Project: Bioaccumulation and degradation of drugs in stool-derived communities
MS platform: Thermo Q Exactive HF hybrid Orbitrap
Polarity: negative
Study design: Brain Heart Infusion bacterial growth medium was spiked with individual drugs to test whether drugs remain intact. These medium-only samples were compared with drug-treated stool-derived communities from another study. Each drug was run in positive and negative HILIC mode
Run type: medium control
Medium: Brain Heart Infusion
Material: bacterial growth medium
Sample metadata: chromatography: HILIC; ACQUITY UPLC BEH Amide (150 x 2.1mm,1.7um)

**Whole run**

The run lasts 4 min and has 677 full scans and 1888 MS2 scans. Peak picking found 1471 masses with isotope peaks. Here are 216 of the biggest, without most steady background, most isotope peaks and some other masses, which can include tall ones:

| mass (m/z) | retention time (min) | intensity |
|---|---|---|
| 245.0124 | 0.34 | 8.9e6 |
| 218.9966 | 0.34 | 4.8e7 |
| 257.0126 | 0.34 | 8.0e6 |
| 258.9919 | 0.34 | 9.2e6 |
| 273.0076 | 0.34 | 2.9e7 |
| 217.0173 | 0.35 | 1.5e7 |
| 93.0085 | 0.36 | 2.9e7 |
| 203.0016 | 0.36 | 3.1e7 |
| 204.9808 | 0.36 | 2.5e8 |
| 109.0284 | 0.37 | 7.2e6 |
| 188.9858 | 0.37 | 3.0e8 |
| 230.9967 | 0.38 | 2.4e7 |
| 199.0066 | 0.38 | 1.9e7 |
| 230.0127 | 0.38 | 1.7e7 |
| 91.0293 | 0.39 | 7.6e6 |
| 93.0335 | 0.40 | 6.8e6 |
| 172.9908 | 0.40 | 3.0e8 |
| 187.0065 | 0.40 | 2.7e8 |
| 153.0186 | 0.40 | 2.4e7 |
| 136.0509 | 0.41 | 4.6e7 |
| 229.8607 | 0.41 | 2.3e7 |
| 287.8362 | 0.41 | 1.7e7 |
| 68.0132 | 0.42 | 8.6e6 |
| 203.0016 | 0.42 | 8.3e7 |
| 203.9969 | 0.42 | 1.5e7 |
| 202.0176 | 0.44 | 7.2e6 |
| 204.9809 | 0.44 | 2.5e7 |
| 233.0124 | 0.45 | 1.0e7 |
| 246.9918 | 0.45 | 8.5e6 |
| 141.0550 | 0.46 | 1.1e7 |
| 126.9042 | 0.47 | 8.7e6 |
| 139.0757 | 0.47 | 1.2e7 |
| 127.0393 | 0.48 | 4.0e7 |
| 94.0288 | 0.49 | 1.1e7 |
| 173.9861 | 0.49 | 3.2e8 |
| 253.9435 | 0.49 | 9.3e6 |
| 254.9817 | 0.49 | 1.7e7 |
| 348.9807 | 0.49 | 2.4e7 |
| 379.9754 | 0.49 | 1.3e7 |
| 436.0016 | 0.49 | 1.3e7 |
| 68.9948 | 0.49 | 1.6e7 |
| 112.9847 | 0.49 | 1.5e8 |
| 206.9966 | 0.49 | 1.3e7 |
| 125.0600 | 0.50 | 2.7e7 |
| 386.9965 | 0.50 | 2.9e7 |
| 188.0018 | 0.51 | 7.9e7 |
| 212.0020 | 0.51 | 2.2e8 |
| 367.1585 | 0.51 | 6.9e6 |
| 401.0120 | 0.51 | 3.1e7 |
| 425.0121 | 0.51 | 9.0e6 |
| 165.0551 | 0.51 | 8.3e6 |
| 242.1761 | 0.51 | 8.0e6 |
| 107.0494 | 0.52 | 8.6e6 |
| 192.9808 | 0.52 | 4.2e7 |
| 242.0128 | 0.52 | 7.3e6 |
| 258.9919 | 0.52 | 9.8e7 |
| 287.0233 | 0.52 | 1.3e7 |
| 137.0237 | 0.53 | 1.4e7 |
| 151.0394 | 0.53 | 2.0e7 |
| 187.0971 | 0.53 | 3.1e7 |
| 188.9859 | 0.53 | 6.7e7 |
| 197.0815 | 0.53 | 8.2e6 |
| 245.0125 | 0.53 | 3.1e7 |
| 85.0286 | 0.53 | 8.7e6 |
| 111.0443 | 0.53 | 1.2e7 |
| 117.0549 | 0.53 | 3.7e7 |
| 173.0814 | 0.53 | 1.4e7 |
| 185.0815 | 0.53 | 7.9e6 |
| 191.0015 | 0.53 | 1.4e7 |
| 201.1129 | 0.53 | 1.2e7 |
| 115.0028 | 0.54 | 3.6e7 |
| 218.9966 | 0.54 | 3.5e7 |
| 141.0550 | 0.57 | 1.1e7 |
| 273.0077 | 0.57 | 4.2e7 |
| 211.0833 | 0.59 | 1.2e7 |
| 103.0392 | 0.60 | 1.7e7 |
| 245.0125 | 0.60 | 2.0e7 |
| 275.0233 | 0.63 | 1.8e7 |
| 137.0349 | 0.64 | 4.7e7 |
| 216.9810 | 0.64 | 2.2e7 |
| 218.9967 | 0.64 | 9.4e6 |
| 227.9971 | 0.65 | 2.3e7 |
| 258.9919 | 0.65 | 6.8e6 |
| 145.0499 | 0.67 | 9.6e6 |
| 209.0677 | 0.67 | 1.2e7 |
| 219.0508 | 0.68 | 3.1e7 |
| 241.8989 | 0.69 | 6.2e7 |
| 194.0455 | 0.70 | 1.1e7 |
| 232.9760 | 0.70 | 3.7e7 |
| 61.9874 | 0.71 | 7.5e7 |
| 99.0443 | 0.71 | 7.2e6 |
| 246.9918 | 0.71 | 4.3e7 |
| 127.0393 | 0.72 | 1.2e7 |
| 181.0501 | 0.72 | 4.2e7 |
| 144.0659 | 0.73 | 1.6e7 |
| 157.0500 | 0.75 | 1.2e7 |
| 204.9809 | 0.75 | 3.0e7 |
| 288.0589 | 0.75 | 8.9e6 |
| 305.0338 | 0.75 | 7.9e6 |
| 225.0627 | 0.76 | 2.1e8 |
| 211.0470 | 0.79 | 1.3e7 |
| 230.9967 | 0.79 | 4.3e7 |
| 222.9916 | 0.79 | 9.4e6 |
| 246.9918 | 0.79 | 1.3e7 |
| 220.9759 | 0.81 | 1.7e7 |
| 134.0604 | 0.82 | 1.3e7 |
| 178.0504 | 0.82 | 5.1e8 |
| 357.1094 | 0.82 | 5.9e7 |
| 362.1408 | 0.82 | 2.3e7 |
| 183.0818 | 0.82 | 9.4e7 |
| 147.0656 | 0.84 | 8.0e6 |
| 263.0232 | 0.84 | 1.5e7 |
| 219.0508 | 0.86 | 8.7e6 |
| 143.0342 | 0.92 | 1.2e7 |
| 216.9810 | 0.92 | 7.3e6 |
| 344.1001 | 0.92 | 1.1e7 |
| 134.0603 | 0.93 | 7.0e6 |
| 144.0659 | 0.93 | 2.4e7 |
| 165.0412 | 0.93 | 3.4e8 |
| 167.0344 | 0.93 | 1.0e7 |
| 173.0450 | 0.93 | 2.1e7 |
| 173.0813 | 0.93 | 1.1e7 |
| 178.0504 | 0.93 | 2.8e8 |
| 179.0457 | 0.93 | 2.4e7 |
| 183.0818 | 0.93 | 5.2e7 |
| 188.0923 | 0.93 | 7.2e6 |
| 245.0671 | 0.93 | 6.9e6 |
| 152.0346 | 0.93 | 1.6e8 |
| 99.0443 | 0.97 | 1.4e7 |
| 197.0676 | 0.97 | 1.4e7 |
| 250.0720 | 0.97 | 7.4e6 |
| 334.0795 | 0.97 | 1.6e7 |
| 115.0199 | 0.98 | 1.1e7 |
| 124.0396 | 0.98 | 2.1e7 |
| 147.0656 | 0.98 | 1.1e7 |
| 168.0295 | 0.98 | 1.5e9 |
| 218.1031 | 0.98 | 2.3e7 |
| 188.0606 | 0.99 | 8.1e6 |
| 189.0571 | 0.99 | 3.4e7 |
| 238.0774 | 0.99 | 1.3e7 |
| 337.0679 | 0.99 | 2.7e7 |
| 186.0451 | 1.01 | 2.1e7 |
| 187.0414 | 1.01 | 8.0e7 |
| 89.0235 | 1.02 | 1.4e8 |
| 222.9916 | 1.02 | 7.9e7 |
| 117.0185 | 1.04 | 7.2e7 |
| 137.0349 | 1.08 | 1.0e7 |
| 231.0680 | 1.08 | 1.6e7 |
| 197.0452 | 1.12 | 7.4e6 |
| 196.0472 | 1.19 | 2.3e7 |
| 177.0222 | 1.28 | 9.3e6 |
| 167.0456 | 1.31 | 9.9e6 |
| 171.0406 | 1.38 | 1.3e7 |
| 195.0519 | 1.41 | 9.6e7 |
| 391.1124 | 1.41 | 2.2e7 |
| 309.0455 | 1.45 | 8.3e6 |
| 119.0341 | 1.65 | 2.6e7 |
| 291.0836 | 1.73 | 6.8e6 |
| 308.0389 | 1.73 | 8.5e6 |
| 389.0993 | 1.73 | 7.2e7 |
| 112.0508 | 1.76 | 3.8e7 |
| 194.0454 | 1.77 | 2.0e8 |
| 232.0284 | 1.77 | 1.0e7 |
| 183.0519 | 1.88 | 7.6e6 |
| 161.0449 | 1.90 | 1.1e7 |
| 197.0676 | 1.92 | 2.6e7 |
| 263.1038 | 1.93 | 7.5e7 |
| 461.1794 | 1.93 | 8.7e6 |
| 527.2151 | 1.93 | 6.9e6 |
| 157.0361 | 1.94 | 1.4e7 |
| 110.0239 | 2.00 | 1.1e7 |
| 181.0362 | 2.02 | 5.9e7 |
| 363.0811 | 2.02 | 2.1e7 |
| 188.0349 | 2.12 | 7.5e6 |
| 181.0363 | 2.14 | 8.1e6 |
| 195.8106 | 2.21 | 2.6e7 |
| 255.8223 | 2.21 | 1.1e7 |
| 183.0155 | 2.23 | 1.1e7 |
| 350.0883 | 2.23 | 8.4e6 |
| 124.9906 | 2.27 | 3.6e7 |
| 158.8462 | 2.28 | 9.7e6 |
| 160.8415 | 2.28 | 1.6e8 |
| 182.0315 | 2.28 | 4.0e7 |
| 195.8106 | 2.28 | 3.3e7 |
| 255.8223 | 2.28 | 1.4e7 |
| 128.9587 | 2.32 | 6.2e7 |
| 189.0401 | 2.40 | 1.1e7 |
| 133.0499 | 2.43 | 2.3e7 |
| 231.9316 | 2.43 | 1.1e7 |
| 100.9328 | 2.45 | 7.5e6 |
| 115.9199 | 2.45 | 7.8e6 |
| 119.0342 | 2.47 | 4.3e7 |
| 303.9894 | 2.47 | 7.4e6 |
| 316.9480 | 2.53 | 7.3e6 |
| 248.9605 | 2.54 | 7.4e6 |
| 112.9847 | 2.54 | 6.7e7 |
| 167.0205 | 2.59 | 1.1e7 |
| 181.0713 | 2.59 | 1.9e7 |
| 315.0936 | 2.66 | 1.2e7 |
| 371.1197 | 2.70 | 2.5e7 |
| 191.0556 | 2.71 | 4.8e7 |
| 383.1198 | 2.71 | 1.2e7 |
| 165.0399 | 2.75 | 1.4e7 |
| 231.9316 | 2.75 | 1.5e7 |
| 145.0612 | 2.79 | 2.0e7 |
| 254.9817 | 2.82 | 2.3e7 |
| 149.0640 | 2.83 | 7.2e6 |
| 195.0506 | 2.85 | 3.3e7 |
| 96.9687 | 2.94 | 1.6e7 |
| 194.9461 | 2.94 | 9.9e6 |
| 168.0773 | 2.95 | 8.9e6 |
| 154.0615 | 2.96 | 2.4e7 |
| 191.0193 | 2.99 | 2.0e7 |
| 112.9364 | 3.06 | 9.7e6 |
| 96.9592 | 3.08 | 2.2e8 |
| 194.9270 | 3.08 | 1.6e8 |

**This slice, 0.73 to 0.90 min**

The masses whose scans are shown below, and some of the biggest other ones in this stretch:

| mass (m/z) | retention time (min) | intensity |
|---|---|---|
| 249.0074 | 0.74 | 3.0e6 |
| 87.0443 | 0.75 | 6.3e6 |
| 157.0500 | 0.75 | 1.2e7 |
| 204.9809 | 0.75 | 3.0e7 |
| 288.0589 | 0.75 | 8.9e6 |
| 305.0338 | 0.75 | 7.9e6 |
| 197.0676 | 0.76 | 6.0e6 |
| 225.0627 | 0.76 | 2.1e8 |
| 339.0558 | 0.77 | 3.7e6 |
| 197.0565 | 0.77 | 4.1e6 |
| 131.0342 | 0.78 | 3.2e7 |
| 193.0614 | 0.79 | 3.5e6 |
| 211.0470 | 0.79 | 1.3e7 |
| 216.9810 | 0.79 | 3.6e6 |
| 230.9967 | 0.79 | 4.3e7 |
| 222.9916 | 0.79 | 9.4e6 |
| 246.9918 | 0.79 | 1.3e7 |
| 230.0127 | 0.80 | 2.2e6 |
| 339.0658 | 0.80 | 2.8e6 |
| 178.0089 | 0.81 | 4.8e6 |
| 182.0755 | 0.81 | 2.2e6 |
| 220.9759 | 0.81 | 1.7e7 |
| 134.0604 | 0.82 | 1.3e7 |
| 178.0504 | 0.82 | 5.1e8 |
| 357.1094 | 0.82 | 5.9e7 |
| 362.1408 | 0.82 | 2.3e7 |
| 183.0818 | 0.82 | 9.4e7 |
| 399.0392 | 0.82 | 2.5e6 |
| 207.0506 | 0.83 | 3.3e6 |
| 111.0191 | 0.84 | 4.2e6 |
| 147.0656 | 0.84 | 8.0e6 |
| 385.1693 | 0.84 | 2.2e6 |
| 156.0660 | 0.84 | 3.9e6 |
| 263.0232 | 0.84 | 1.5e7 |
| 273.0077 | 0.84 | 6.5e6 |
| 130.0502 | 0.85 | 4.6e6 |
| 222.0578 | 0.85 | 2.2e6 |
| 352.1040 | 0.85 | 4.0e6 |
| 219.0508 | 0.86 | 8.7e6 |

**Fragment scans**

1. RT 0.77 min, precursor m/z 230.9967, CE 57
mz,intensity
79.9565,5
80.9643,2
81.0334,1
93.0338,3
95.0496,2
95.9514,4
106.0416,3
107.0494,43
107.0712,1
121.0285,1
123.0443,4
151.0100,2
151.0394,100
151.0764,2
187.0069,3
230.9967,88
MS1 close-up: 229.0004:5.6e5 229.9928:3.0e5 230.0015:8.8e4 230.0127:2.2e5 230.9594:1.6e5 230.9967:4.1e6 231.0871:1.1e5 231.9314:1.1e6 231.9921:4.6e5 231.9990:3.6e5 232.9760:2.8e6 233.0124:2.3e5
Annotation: C8H7O6S-; most likely C8H8O6S as [M-H]-. No structure assigned. Confidence 0.97.
Annotated peaks:
- 230.9967: precursor
- 151.0394: C8H7O3-
- 123.0443: C7H7O2-
- 107.0494: C7H7O-
Structure candidates for C8H8O6S [M-H]-, most likely first:
- 0.35 2-[4-(sulfooxy)phenyl]acetic acid, O=C(O)Cc1ccc(OS(=O)(=O)O)cc1
- 0.04 3-Hydroxyphenylaceitic acid sulfate, O=C(O)Cc1cccc(OS(=O)(=O)O)c1
- 0.61 other

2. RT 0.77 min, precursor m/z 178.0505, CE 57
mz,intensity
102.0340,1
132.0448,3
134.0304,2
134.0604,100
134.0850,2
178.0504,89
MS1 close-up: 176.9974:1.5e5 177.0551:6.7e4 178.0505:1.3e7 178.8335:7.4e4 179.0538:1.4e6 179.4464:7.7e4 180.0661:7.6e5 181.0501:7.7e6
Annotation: The ion is C9H8NO3-. Confidence 1.00.
Annotated peaks:
- 178.0504: precursor
- 134.0604: C8H8NO-

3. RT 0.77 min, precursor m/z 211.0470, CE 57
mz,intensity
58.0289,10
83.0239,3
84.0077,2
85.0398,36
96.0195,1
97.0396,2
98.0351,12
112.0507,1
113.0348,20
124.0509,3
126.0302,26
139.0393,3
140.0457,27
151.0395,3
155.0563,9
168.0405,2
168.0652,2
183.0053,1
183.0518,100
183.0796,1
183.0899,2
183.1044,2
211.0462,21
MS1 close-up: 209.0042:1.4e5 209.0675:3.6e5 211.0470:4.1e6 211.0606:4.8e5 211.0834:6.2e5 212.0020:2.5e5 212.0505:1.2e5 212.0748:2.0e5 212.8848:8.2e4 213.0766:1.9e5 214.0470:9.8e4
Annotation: C7H7N4O4-; most likely C7H8N4O4 as [M-H]-. No structure assigned. Confidence 0.76.
Annotated peaks:
- 211.0462: precursor
- 183.0518: C6H7N4O3-
- 155.0563: C5H7N4O2-
- 140.0457: C5H6N3O2-
- 126.0302: C4H4N3O2-
- 113.0348: C4H5N2O2-
- 98.0351: C3H4N3O-
- 85.0398: C3H5N2O-
- 58.0289: C2H4NO-

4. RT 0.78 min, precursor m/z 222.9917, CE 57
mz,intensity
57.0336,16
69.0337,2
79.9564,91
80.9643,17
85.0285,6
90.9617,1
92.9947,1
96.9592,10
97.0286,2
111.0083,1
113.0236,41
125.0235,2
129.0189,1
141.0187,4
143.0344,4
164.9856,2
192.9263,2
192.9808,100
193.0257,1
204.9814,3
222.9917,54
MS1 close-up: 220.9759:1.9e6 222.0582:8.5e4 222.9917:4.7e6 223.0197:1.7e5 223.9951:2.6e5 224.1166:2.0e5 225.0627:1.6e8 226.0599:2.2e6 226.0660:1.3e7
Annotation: C6H7O7S-; most likely C6H8O7S as [M-H]-. No structure assigned. Confidence 0.98.
Annotated peaks:
- 222.9917: precursor
- 192.9808: C5H5O6S-
- 143.0344: C6H7O4-
- 113.0236: C5H5O3-
- 96.9592: HO4S-
- 85.0285: C4H5O2-
- 80.9643: HO3S-
- 57.0336: C3H5O-

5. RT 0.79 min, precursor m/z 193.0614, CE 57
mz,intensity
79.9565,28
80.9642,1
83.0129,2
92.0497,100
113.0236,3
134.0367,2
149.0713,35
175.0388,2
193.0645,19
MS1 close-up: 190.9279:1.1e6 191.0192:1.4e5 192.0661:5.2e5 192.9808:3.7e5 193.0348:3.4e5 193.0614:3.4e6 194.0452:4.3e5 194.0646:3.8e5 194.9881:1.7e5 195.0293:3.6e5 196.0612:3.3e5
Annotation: C9H9N2O3-; most likely C9H10N2O3 as [M-H]-. No structure assigned. Confidence 0.93.
Annotated peaks:
- 149.0713: C8H9N2O-
- 92.0497: C6H6N-

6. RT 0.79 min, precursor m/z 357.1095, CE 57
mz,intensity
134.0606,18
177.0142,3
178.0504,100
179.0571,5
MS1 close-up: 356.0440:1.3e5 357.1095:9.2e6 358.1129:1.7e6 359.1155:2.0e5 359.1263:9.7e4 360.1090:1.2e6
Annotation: The ion is C18H17N2O6-. Confidence 0.98.
Annotated peaks:
- 178.0504: C9H8NO3-
- 134.0606: C8H8NO-

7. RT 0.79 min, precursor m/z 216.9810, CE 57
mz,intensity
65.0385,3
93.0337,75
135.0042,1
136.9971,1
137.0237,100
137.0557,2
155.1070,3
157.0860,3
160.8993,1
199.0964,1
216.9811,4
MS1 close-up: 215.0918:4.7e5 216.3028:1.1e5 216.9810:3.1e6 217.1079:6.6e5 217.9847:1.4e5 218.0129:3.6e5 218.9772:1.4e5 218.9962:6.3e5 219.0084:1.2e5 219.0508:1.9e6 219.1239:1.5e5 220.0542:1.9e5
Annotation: Ion formula probably C7H5O6S-. Confidence 0.80.
Annotated peaks:
- 216.9811: precursor
- 137.0237: C7H5O3-
- 93.0337: C6H5O-
Structure candidates for C7H6O6S [M-H]-, most likely first:
- 0.11 4-Hydroxybenzoic acid sulfate, O=C(O)c1ccc(OS(=O)(=O)O)cc1
- 0.10 3-Hydroxybenzoic acid sulfate, O=C(O)c1cccc(OS(=O)(=O)O)c1
- 0.79 other

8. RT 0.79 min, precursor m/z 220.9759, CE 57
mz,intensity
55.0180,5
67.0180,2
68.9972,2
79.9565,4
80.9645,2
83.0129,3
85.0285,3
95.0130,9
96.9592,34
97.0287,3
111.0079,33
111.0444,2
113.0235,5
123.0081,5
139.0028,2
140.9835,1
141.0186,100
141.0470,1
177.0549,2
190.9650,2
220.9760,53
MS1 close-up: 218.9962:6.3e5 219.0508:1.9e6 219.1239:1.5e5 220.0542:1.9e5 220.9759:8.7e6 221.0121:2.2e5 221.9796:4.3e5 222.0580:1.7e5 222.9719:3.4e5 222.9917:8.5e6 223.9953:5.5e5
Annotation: Level 3: related to the [M-H]- ion of 3-Hydroxy-2-methyl-4-pyrone sulfate, Cc1occc(=O)c1OS(=O)(=O)O, with +O (+15.9949 Da). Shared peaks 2, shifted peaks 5. Likely C6H6O7S, observed as [M-H]-. Treat the relationship as a lead only.
Annotated peaks:
- 220.9760: precursor
- 141.0186: C6H5O4-
- 113.0235: C5H5O3-
- 111.0079: C5H3O3-
- 97.0287: C5H5O2-
- 96.9592: HO4S-
- 95.0130: C5H3O2-
- 85.0285: C4H5O2-
- 80.9645: HO3S-
- 68.9972: C3HO2-

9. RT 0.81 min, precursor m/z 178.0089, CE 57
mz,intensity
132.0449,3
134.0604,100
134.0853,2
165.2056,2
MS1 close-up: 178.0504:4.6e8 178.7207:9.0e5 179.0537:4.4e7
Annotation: Ion formula probably C6H9ClNOS-. Another ion of the same compound would help confirm this. Much of the strong signal is not assigned to this ion. The spectrum may be mixed.

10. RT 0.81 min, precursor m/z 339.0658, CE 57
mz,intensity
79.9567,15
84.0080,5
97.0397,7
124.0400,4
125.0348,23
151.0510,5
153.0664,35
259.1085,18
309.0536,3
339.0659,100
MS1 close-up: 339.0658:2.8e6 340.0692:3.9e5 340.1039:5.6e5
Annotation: Losses from the precursor: SO3 to 259.1085. Candidate ion formulas, none certain: C14H15N2O6S- 0.31. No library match.

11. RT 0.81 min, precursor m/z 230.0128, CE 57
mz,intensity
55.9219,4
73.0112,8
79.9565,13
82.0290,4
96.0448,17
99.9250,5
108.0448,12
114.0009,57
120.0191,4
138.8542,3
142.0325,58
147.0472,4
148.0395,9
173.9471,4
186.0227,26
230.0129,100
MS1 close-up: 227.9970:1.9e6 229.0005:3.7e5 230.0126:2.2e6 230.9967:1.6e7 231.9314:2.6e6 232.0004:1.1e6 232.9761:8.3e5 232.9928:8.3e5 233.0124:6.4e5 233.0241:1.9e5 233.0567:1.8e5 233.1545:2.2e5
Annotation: Tentatively O=C(O)C1CSC2(C(=O)O)CCC(=O)N12 (C8H9NO5S, [M-H]-). Confidence 0.53. Likely class: Carboxylic acids and derivatives.
Annotated peaks:
- 230.0129: precursor
- 186.0227: C7H8NO3S-
- 148.0395: C8H6NO2-
- 142.0325: C6H8NOS-
- 114.0009: C4H4NOS-
- 108.0448: C6H6NO-
- 96.0448: C5H6NO-
- 82.0290: C4H4NO-
- 73.0112: C3H5S-
Structure candidates for C8H9NO5S [M-H]-, most likely first:
- 0.53 O=C(O)C1CSC2(C(=O)O)CCC(=O)N12
- 0.47 other

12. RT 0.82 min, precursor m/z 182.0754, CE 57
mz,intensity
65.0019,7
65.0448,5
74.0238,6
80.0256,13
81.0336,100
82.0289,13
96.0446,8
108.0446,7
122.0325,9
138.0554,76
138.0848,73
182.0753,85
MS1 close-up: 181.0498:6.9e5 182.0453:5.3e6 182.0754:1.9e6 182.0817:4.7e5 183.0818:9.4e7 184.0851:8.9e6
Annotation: Losses from the precursor: CO2 to 138.0848. Formula: undetermined. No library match. The spectrum may be mixed.

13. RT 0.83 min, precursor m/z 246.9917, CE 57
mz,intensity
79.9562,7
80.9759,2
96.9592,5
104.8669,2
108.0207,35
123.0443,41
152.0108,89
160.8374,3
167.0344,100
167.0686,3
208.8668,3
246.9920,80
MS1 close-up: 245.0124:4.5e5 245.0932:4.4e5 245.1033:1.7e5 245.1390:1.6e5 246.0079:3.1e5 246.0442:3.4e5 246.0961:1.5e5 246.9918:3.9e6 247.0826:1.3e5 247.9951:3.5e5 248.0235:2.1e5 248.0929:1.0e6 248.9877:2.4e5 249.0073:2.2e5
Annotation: C8H7O7S-; most likely C8H8O7S as [M-H]-. No structure assigned. Confidence 0.99.
Annotated peaks:
- 246.9920: precursor
- 167.0344: C8H7O4-
- 123.0443: C7H7O2-
- 96.9592: HO4S-
Structure candidates for C8H8O7S [M-H]-, most likely first:
- 0.19 vanillic acid sulfateacid lactone, COc1cc(C(=O)O)ccc1OS(=O)(=O)O
- 0.16 4-methoxy-3-(sulfooxy)benzoic acid, COc1ccc(C(=O)O)cc1OS(=O)(=O)O
- 0.65 other

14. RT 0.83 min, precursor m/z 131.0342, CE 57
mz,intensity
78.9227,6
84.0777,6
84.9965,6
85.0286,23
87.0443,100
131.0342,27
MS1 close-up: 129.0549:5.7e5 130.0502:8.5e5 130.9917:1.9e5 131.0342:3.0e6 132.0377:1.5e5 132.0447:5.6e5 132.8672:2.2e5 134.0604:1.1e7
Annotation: The ion is C5H7O4-. Confidence 1.00.
Annotated peaks:
- 131.0342: precursor
- 87.0443: C4H7O2-
- 85.0286: C4H5O2-

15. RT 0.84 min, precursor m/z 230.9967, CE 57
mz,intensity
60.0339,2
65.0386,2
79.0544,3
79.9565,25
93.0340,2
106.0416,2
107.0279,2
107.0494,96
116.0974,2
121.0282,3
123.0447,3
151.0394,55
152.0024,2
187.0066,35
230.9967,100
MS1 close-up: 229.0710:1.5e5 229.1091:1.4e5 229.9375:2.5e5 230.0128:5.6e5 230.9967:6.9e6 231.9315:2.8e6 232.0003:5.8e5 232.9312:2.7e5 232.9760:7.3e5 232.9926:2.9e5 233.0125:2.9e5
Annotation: C8H7O6S-; most likely C8H8O6S as [M-H]-. No structure assigned. Confidence 0.98. Likely class: Organic sulfuric acids and derivatives.
Annotated peaks:
- 230.9967: precursor
- 187.0066: C7H7O4S-
- 151.0394: C8H7O3-
- 107.0494: C7H7O-

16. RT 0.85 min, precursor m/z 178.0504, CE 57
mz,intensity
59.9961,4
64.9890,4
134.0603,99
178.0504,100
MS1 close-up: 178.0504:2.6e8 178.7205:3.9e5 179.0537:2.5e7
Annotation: C9H8NO3-; most likely C9H9NO3 as [M-H]-. No structure assigned. Confidence 0.96.
Annotated peaks:
- 178.0504: precursor
- 134.0603: C8H8NO-
Structure candidates for C9H9NO3 [M-H]-, most likely first:
- 0.32 4-Acetamidobenzoic acid, CC(=O)Nc1ccc(C(=O)O)cc1
- 0.06 Hippuric acid, O=C(O)CNC(=O)c1ccccc1
- 0.62 other

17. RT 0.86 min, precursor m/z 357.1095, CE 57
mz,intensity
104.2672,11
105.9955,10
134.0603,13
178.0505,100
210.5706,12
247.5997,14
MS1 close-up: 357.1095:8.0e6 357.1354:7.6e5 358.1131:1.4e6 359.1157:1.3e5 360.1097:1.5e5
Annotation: Comes out with scan 16, and together they fit one molecule, C9H9NO3, as [M-H]- there and [2M-H]- here. So this ion is probably C18H17N2O6-.
Annotated peaks:
- 178.0505: C9H8NO3-
- 134.0603: C8H8NO-

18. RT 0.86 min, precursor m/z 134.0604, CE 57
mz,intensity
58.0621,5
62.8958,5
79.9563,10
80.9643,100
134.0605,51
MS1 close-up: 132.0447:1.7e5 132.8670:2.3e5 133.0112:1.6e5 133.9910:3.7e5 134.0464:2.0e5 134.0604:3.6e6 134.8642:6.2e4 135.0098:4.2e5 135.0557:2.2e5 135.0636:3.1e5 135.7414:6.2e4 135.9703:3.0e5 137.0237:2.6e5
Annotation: Appears at about the same time as scan 16, whose fragments include this mass, so it may be a piece broken off in the ion source. Going by this scan only: Ion formula probably C8H8NO-. Much of the strong signal is not assigned to this ion.

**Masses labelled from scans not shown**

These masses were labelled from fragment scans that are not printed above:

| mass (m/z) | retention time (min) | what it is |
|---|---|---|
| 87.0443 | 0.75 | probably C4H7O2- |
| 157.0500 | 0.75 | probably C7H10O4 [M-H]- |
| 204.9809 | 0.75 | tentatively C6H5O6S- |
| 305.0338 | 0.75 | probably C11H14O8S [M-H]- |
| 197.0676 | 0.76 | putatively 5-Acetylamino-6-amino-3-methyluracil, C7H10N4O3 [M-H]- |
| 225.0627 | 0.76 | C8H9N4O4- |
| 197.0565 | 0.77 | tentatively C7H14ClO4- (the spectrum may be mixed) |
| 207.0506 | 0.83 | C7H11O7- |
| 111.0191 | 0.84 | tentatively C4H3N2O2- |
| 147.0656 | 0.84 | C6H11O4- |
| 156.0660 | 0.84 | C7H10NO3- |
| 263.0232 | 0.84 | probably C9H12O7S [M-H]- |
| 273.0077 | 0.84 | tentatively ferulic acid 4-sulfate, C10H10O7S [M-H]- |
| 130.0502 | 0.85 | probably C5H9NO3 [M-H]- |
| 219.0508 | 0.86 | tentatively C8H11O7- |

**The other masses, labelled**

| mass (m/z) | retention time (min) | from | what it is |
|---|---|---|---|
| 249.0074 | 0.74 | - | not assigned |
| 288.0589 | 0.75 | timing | probably [M+NO3]- of the molecule that gives 225.0627 (C8H10N4O4) |
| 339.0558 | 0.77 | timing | probably [M+CF3COO]- of the molecule that gives 225.0627 (C8H10N4O4) |
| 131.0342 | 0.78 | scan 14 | C5H7O4- |
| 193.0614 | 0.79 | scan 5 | probably C9H10N2O3 [M-H]- |
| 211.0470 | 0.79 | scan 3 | probably C7H8N4O4 [M-H]- |
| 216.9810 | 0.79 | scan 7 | tentatively C7H5O6S- |
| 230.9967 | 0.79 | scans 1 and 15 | probably C8H8O6S [M-H]- |
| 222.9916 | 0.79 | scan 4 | probably C6H8O7S [M-H]- |
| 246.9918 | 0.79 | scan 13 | probably C8H8O7S [M-H]- |
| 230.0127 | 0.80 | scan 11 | tentatively O=C(O)C1CSC2(C(=O)O)CCC(=O)N12, C8H9NO5S [M-H]- |
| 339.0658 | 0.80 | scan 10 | not assigned |
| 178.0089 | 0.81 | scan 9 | tentatively C6H9ClNOS- (the spectrum may be mixed) |
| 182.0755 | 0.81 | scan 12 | not assigned |
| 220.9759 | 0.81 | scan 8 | probably C6H6O7S [M-H]- |
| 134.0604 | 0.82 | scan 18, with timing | C8H8NO-, probably an in-source fragment of the molecule that gives 178.0504 (C9H9NO3) |
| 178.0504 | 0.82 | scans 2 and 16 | probably C9H9NO3 [M-H]- |
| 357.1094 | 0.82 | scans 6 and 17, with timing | probably [2M-H]- of the molecule that gives 178.0504 (C9H9NO3) |
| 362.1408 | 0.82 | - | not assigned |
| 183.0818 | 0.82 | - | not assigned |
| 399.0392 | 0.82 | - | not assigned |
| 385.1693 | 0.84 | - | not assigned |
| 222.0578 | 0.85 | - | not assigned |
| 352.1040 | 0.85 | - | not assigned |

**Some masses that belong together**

- At 0.76 min, 3 masses probably come from one molecule, C8H10N4O4: 225.0627 [M-H]-, 288.0589 [M+NO3]- and 339.0558 [M+CF3COO]-.
- At 0.82 min, 3 masses probably come from one molecule, C9H9NO3: 178.0504 [M-H]-, 357.1094 [2M-H]- and 134.0604 fragment.